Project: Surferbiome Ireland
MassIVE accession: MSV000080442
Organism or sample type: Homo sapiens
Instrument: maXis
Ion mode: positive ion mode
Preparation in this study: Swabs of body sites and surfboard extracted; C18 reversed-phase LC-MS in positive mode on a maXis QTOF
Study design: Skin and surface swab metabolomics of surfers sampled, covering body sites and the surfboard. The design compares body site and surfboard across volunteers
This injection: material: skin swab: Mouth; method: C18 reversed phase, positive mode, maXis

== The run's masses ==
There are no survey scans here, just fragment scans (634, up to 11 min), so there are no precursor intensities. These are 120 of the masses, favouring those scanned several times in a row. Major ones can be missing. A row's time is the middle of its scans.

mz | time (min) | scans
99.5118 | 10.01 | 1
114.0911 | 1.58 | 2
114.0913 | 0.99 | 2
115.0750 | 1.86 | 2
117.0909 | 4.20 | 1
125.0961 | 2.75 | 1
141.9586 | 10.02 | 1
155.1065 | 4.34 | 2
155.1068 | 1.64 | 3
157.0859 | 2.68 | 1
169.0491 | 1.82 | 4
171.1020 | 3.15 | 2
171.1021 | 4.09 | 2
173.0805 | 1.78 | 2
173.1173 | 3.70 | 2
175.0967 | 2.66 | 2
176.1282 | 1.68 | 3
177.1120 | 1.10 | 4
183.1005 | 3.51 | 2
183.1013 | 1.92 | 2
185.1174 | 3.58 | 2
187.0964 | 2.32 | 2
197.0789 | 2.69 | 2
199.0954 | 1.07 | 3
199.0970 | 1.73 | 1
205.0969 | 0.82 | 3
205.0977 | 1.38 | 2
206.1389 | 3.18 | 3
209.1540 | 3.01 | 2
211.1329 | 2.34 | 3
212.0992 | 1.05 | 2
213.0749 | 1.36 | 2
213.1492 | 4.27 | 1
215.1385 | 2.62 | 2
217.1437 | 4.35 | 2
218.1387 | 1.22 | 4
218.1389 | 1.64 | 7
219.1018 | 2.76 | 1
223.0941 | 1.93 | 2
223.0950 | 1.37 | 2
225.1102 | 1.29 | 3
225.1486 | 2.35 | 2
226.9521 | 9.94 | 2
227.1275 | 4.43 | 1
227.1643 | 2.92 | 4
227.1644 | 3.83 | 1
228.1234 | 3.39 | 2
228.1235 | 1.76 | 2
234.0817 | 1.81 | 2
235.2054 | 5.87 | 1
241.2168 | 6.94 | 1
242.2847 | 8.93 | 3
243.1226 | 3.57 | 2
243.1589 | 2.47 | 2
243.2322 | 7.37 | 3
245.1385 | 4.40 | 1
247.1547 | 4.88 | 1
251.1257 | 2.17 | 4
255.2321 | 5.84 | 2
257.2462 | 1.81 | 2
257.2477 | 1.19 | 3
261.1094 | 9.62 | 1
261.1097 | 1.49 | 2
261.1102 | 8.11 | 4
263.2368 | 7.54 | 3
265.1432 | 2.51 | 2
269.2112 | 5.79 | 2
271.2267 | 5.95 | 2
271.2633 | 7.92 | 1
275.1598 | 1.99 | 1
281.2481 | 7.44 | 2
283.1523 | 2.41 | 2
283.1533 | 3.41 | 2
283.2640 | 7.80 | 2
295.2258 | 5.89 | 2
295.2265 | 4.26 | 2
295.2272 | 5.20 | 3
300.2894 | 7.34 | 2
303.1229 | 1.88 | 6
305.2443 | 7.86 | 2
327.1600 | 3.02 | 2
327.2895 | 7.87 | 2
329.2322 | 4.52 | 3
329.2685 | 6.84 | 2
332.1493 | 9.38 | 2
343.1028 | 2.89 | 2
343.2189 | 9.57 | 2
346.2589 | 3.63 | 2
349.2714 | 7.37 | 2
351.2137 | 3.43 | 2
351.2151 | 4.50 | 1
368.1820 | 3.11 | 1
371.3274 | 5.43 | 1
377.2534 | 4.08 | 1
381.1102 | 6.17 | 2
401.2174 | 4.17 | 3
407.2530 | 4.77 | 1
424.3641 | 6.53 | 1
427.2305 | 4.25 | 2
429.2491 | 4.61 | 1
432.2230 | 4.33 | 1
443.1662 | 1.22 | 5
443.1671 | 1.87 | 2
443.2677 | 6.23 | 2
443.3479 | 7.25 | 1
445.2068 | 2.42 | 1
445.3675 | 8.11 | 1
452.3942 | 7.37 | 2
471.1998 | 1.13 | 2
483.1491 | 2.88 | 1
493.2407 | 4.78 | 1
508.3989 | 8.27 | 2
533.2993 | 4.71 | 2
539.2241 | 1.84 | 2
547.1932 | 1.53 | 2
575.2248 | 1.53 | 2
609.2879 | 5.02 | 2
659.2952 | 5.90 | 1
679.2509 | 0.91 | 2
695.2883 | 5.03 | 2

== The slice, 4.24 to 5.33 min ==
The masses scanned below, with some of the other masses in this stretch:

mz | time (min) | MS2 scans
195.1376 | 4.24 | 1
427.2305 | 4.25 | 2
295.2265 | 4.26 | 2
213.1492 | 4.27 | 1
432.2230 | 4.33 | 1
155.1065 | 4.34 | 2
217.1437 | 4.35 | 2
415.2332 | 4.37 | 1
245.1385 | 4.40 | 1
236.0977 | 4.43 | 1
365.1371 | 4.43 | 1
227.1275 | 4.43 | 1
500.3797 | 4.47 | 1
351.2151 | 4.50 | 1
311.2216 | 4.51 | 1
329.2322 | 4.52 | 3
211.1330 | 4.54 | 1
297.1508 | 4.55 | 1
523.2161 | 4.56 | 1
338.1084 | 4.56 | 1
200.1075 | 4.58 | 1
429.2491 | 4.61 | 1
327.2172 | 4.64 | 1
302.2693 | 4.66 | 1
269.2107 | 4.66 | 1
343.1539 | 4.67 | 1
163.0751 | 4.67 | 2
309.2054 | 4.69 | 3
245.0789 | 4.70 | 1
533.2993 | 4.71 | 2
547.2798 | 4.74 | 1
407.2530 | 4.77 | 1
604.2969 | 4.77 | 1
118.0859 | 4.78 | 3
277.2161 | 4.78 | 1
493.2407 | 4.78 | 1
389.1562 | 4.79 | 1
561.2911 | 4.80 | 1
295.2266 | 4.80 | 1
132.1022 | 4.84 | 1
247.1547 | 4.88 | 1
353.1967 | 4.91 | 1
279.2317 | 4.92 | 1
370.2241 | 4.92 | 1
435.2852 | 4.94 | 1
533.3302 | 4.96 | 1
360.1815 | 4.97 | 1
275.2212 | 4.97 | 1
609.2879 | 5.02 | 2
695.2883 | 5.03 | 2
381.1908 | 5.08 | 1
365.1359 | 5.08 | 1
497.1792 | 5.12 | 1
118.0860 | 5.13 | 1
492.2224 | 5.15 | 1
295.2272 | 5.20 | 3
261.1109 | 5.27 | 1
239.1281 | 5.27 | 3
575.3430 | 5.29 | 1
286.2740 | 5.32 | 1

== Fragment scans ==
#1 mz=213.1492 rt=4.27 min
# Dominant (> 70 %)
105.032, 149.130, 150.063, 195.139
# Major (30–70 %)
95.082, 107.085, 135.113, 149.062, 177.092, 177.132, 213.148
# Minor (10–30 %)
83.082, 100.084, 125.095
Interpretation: The ion is C12H21O3+. Much of the strong signal is not assigned to this ion.

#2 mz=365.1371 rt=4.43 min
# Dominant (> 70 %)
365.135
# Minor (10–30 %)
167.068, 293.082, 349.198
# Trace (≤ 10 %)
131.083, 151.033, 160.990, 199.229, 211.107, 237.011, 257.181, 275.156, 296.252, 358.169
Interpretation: The ion is C20H22NaO5+. Another ion of the same compound would help confirm this.

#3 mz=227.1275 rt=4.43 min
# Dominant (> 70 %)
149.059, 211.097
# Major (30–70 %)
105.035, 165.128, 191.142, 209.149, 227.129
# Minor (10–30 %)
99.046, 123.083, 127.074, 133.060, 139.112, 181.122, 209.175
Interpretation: Tentative composition C12H19O4+.

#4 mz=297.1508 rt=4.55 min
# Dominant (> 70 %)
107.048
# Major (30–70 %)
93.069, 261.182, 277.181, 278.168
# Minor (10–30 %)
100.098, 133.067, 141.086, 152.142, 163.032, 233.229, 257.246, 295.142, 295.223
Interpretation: Tentative composition C19H21O3+. This scan alone may not settle the call. Much of the strong signal is not assigned to this ion.

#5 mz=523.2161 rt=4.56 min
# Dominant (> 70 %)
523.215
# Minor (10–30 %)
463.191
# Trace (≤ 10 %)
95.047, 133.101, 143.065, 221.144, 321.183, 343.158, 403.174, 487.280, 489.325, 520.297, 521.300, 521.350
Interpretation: Tentative composition C24H36NaO11+.

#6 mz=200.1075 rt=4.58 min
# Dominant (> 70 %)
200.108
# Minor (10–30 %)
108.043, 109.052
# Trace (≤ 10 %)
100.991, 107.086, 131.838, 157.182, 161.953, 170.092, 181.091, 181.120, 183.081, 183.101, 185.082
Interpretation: [M+H]+ of C13H13NO; a weak lead is p-(p-Toluidino)phenol, Cc1ccc(Nc2ccc(O)cc2)cc1 or something close to it.

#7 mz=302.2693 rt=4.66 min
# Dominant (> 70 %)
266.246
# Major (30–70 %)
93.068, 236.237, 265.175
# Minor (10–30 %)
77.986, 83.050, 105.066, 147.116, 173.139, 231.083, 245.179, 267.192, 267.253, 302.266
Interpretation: Tentative composition C17H36NO3+. Much of the strong signal is not assigned to this ion.

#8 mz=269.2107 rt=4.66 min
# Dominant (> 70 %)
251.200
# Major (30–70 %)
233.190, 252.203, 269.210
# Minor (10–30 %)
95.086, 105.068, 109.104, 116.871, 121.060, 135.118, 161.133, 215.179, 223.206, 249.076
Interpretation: Tentative composition C16H29O3+. Much of the strong signal is not assigned to this ion.

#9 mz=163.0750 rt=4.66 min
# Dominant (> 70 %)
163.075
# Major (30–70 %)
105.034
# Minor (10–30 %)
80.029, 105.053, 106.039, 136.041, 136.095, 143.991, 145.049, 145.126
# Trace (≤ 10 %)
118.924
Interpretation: The ion is C10H11O2+. This scan alone may not settle the call.

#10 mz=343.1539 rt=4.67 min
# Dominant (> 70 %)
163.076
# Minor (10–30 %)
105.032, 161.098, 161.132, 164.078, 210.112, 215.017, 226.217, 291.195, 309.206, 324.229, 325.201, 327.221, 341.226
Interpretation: Tentative composition C20H23O5+. Much of the strong signal is not assigned to this ion.

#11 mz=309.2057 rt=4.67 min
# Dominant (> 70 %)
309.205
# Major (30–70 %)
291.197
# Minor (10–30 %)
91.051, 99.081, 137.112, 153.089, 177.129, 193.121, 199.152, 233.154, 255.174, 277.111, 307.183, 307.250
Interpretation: Tentative composition C18H29O4+. Much of the strong signal is not assigned to this ion.

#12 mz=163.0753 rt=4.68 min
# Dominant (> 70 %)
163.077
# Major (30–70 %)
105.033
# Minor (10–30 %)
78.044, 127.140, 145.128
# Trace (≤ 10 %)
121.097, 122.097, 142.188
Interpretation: Tentative formulas, best first: C10H11O2+ 0.34.

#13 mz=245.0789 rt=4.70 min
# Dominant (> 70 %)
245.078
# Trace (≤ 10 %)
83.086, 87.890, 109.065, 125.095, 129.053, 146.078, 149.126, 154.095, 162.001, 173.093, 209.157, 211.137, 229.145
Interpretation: Tentative composition C12H14NaO4+.

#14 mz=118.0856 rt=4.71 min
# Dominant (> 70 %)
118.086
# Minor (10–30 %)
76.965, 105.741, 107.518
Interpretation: Tentative composition C5H12NO2+. This scan alone may not settle the call.

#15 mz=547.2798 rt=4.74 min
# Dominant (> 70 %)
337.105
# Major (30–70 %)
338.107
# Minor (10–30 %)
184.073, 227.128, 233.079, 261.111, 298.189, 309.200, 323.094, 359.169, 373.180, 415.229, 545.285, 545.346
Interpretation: No annotation.

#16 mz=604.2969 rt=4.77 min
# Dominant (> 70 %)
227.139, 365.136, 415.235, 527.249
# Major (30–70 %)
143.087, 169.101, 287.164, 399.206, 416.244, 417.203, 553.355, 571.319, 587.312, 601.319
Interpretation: Tentative composition C28H46NO13+. Another ion of the same compound would help confirm this.

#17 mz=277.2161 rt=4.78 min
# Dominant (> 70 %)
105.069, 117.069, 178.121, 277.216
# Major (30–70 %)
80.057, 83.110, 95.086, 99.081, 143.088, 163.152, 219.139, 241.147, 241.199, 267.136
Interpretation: Tentative composition C18H29O2+. Much of the strong signal is not assigned to this ion.

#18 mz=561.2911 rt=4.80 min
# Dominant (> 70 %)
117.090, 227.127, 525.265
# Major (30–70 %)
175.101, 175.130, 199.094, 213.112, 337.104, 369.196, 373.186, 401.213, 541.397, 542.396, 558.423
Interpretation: No confident match or formula.

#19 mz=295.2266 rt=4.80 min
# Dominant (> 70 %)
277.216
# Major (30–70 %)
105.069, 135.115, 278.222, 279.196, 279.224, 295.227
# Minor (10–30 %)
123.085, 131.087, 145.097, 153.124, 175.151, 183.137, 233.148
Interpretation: The ion is C18H31O3+. Much of the strong signal is not assigned to this ion.

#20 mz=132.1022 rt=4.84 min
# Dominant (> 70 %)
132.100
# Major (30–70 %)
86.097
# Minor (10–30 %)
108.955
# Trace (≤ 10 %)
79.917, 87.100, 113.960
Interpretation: Tentative formulas, best first: C6H14NO2+ 0.19. Mass differences fit CH2O2 to 86.097. Low-mass fragments fit 86.097 C5H12N+.

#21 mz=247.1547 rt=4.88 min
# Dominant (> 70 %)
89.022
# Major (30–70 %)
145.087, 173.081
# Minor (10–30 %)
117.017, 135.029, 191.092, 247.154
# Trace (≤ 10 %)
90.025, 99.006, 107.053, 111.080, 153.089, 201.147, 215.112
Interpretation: Likely dibutyl (s)-malate, CCCCOC(=O)CC(O)C(=O)OCCCC (C12H22O5, [M+H]+). Estimated probability 0.71.
Peaks: 247.154: C12H23O5+ precursor | 201.147: C11H21O3+ (CH2O2 lost) | 191.092: C8H15O5+ (C4H8 lost) | 173.081: C8H13O4+ (C4H10O lost) | 145.087: C7H13O3+ | 135.029: C4H7O5+ | 111.080: C7H11O+ | 89.022: C3H5O3+
Candidates for C12H22O5 [M+H]+, with the chance of each: 0.71 dibutyl (s)-malate, CCCCOC(=O)CC(O)C(=O)OCCCC | 0.29 other

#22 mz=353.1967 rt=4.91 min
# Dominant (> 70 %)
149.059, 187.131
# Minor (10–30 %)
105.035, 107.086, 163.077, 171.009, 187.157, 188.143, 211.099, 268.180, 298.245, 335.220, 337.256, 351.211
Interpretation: Tentative composition C19H29O6+. Another ion of the same compound would help confirm this. Much of the strong signal is not assigned to this ion.

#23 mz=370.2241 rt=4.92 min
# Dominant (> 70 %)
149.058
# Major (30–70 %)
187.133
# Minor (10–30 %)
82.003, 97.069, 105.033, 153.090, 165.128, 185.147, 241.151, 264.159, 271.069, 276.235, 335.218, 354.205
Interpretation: Tentative composition C19H32NO6+. Another ion of the same compound would help confirm this. Much of the strong signal is not assigned to this ion.

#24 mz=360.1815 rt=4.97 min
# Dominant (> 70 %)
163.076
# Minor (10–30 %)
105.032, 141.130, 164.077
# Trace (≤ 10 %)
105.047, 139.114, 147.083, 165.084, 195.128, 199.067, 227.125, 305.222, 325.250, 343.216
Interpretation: Tentative composition C20H26NO5+. Estimated probability 0.89.
Peaks: 163.076: C10H11O2+

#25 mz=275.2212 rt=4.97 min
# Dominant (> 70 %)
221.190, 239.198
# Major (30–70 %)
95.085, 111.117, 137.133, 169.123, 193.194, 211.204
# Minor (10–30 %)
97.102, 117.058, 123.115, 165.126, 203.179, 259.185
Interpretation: Tentative composition C15H31O4+.

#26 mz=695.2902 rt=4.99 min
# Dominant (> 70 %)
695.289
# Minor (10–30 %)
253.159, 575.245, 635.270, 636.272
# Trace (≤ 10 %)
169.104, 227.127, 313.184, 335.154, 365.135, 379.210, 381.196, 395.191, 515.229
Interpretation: Tentative composition C32H48NaO15+. Estimated probability 0.80.
Peaks: 695.289: C32H48NaO15+ precursor | 636.272: C30H45NaO13+• | 575.245: C28H40NaO11+ | 515.229: C19H40NaO14+ | 313.184: C13H29O8+ | 253.159: C18H21O+

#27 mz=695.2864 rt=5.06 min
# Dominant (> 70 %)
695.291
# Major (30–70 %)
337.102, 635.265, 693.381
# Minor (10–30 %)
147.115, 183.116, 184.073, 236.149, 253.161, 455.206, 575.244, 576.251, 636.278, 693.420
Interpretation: Mass differences fit C2H4O2 to 635.265.

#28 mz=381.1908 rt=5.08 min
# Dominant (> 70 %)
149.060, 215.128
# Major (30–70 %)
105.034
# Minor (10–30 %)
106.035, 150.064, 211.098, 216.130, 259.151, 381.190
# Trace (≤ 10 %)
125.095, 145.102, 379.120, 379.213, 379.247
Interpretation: Tentative composition C20H29O7+. Estimated probability 0.54.
Peaks: 381.190: C20H29O7+ precursor | 215.128: C11H19O4+ | 211.098: C11H15O4+ | 149.060: C9H9O2+ | 145.102: C11H13+ | 105.034: C7H5O+

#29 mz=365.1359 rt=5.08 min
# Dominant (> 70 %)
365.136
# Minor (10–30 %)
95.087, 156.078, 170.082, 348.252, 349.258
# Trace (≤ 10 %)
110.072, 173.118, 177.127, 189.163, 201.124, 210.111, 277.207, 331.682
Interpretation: Tentative composition C20H22NaO5+. Another ion of the same compound would help confirm this.

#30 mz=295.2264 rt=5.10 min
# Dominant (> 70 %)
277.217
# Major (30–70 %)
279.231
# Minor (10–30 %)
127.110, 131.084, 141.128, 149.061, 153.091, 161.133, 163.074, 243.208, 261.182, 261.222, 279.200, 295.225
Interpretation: The ion is C18H31O3+.

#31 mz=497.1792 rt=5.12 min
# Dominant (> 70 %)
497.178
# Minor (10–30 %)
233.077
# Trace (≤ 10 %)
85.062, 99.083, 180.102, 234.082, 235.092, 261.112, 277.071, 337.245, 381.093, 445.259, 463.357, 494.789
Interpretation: Tentative composition C25H30NaO9+.

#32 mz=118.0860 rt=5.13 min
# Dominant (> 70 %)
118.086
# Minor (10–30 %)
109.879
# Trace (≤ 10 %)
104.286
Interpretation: Tentative composition C5H12NO2+. This scan alone may not settle the call.

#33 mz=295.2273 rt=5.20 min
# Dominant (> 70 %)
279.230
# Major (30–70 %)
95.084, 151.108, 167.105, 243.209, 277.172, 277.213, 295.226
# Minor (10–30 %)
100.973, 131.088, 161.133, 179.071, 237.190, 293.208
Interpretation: Tentative composition C18H31O3+. This scan alone may not settle the call. Much of the strong signal is not assigned to this ion.

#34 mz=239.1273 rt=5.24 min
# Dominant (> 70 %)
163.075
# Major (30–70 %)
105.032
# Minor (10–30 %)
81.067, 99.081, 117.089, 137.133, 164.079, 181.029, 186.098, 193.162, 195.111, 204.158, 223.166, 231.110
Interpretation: Tentative composition C13H19O4+. Estimated probability 0.57.
Peaks: 163.075: C10H11O2+ (C3H8O2 lost) | 137.133: C10H17+ | 105.032: C7H5O+ | 99.081: C6H11O+
Candidates for C13H18O4 [M+H]+, with the chance of each: 0.32 1-(2-hydroxypropoxy)propan-2-yl benzoate, CC(O)COCC(C)OC(=O)c1ccccc1 | 0.04 1-(1-hydroxypropan-2-yloxy)propan-2-yl benzoate, CC(CO)OCC(C)OC(=O)c1ccccc1 | 0.64 other

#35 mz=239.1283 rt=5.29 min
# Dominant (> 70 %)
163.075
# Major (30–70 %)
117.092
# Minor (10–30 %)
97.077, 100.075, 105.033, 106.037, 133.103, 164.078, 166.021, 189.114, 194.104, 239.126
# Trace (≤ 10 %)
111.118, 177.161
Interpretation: C13H19O4+; most likely C13H18O4 as [M+H]+. No structure assigned. Estimated probability 0.82. Class: Benzene and substituted derivatives.
Peaks: 239.126: C13H19O4+ precursor | 163.075: C10H11O2+ (C3H8O2 lost) | 117.092: C6H13O2+ | 111.118: C8H15+ | 105.033: C7H5O+
Candidates for C13H18O4 [M+H]+, with the chance of each: 0.38 1-(2-hydroxypropoxy)propan-2-yl benzoate, CC(O)COCC(C)OC(=O)c1ccccc1 | 0.08 1-(1-hydroxypropan-2-yloxy)propan-2-yl benzoate, CC(CO)OCC(C)OC(=O)c1ccccc1 | 0.54 other

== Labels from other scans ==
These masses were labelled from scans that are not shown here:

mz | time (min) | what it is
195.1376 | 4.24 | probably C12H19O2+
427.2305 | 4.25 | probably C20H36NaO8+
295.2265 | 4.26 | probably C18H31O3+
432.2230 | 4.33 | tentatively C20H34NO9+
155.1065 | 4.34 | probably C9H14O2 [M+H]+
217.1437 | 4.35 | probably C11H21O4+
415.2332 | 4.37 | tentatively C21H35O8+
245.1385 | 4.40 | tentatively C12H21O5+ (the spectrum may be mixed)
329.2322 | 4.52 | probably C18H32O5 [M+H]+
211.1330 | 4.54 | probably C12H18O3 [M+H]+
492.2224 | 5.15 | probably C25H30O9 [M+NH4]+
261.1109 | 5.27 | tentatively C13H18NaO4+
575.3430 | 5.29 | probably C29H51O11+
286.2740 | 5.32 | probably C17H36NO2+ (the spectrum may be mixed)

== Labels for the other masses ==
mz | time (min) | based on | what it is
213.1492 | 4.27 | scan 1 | probably C12H21O3+ (the spectrum may be mixed)
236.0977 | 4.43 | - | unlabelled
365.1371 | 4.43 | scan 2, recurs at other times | probably C20H22NaO5+ (perhaps background, or a peak's tail)
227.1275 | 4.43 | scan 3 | tentatively C12H19O4+
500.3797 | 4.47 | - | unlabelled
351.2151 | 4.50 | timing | probably [M+Na]+ of the molecule that gives 329.2322 (C18H32O5)
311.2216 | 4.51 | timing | probably [M+H-H2O]+ of the molecule that gives 329.2322 (C18H32O5)
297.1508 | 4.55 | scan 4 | tentatively C19H21O3+ (the spectrum may be mixed)
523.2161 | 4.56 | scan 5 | tentatively C24H36NaO11+
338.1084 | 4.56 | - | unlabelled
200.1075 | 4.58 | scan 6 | tentatively p-(p-Toluidino)phenol or an isomer, C13H13NO [M+H]+
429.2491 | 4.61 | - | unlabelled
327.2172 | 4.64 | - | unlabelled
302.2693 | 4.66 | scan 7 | tentatively C17H36NO3+ (the spectrum may be mixed)
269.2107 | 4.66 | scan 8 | tentatively C16H29O3+ (the spectrum may be mixed)
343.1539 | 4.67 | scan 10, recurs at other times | tentatively C20H23O5+ (the spectrum may be mixed) (perhaps background, or a peak's tail)
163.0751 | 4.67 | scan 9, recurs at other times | probably C10H11O2+ (perhaps background, or a peak's tail)
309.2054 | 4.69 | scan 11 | tentatively C18H29O4+ (the spectrum may be mixed)
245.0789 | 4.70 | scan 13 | tentatively C12H14NaO4+
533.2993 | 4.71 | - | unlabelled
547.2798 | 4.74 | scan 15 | unlabelled
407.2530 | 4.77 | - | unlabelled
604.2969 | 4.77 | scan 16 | tentatively C28H46NO13+
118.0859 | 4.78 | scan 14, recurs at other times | tentatively C5H12NO2+ (perhaps background, or a peak's tail)
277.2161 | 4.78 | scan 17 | tentatively C18H29O2+ (the spectrum may be mixed)
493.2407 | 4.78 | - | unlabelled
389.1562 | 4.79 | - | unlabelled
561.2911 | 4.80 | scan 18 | unlabelled
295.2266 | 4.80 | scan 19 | probably C18H31O3+ (the spectrum may be mixed)
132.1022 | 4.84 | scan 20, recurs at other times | unlabelled (perhaps background, or a peak's tail)
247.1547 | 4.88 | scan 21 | likely dibutyl (s)-malate, C12H22O5 [M+H]+, usually a lab contaminant
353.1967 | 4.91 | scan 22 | tentatively C19H29O6+ (the spectrum may be mixed)
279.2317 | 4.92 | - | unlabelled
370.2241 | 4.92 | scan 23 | tentatively C19H32NO6+ (the spectrum may be mixed)
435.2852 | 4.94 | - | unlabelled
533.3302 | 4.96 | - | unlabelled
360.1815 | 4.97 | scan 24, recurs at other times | tentatively C20H26NO5+ (perhaps background, or a peak's tail)
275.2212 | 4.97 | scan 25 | tentatively C15H31O4+
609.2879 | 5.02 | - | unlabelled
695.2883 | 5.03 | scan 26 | tentatively C32H48NaO15+
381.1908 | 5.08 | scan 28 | tentatively C20H29O7+
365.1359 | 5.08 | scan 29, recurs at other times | tentatively C20H22NaO5+ (perhaps background, or a peak's tail)
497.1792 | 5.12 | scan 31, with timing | probably [M+Na]+ of the molecule that gives 492.2224 (C25H30O9)
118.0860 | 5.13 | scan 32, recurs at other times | tentatively C5H12NO2+ (perhaps background, or a peak's tail)
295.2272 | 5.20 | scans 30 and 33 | probably C18H31O3+
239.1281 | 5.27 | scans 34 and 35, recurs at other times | probably C13H18O4 [M+H]+ (perhaps background, or a peak's tail)

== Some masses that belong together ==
- At 4.52 min, 3 masses probably come from one molecule, C18H32O5: 329.2322 [M+H]+, 351.2151 [M+Na]+ and 311.2216 [M+H-H2O]+.
- At 5.15 min, 2 masses probably come from one molecule, C25H30O9: 492.2224 [M+NH4]+ and 497.1792 [M+Na]+.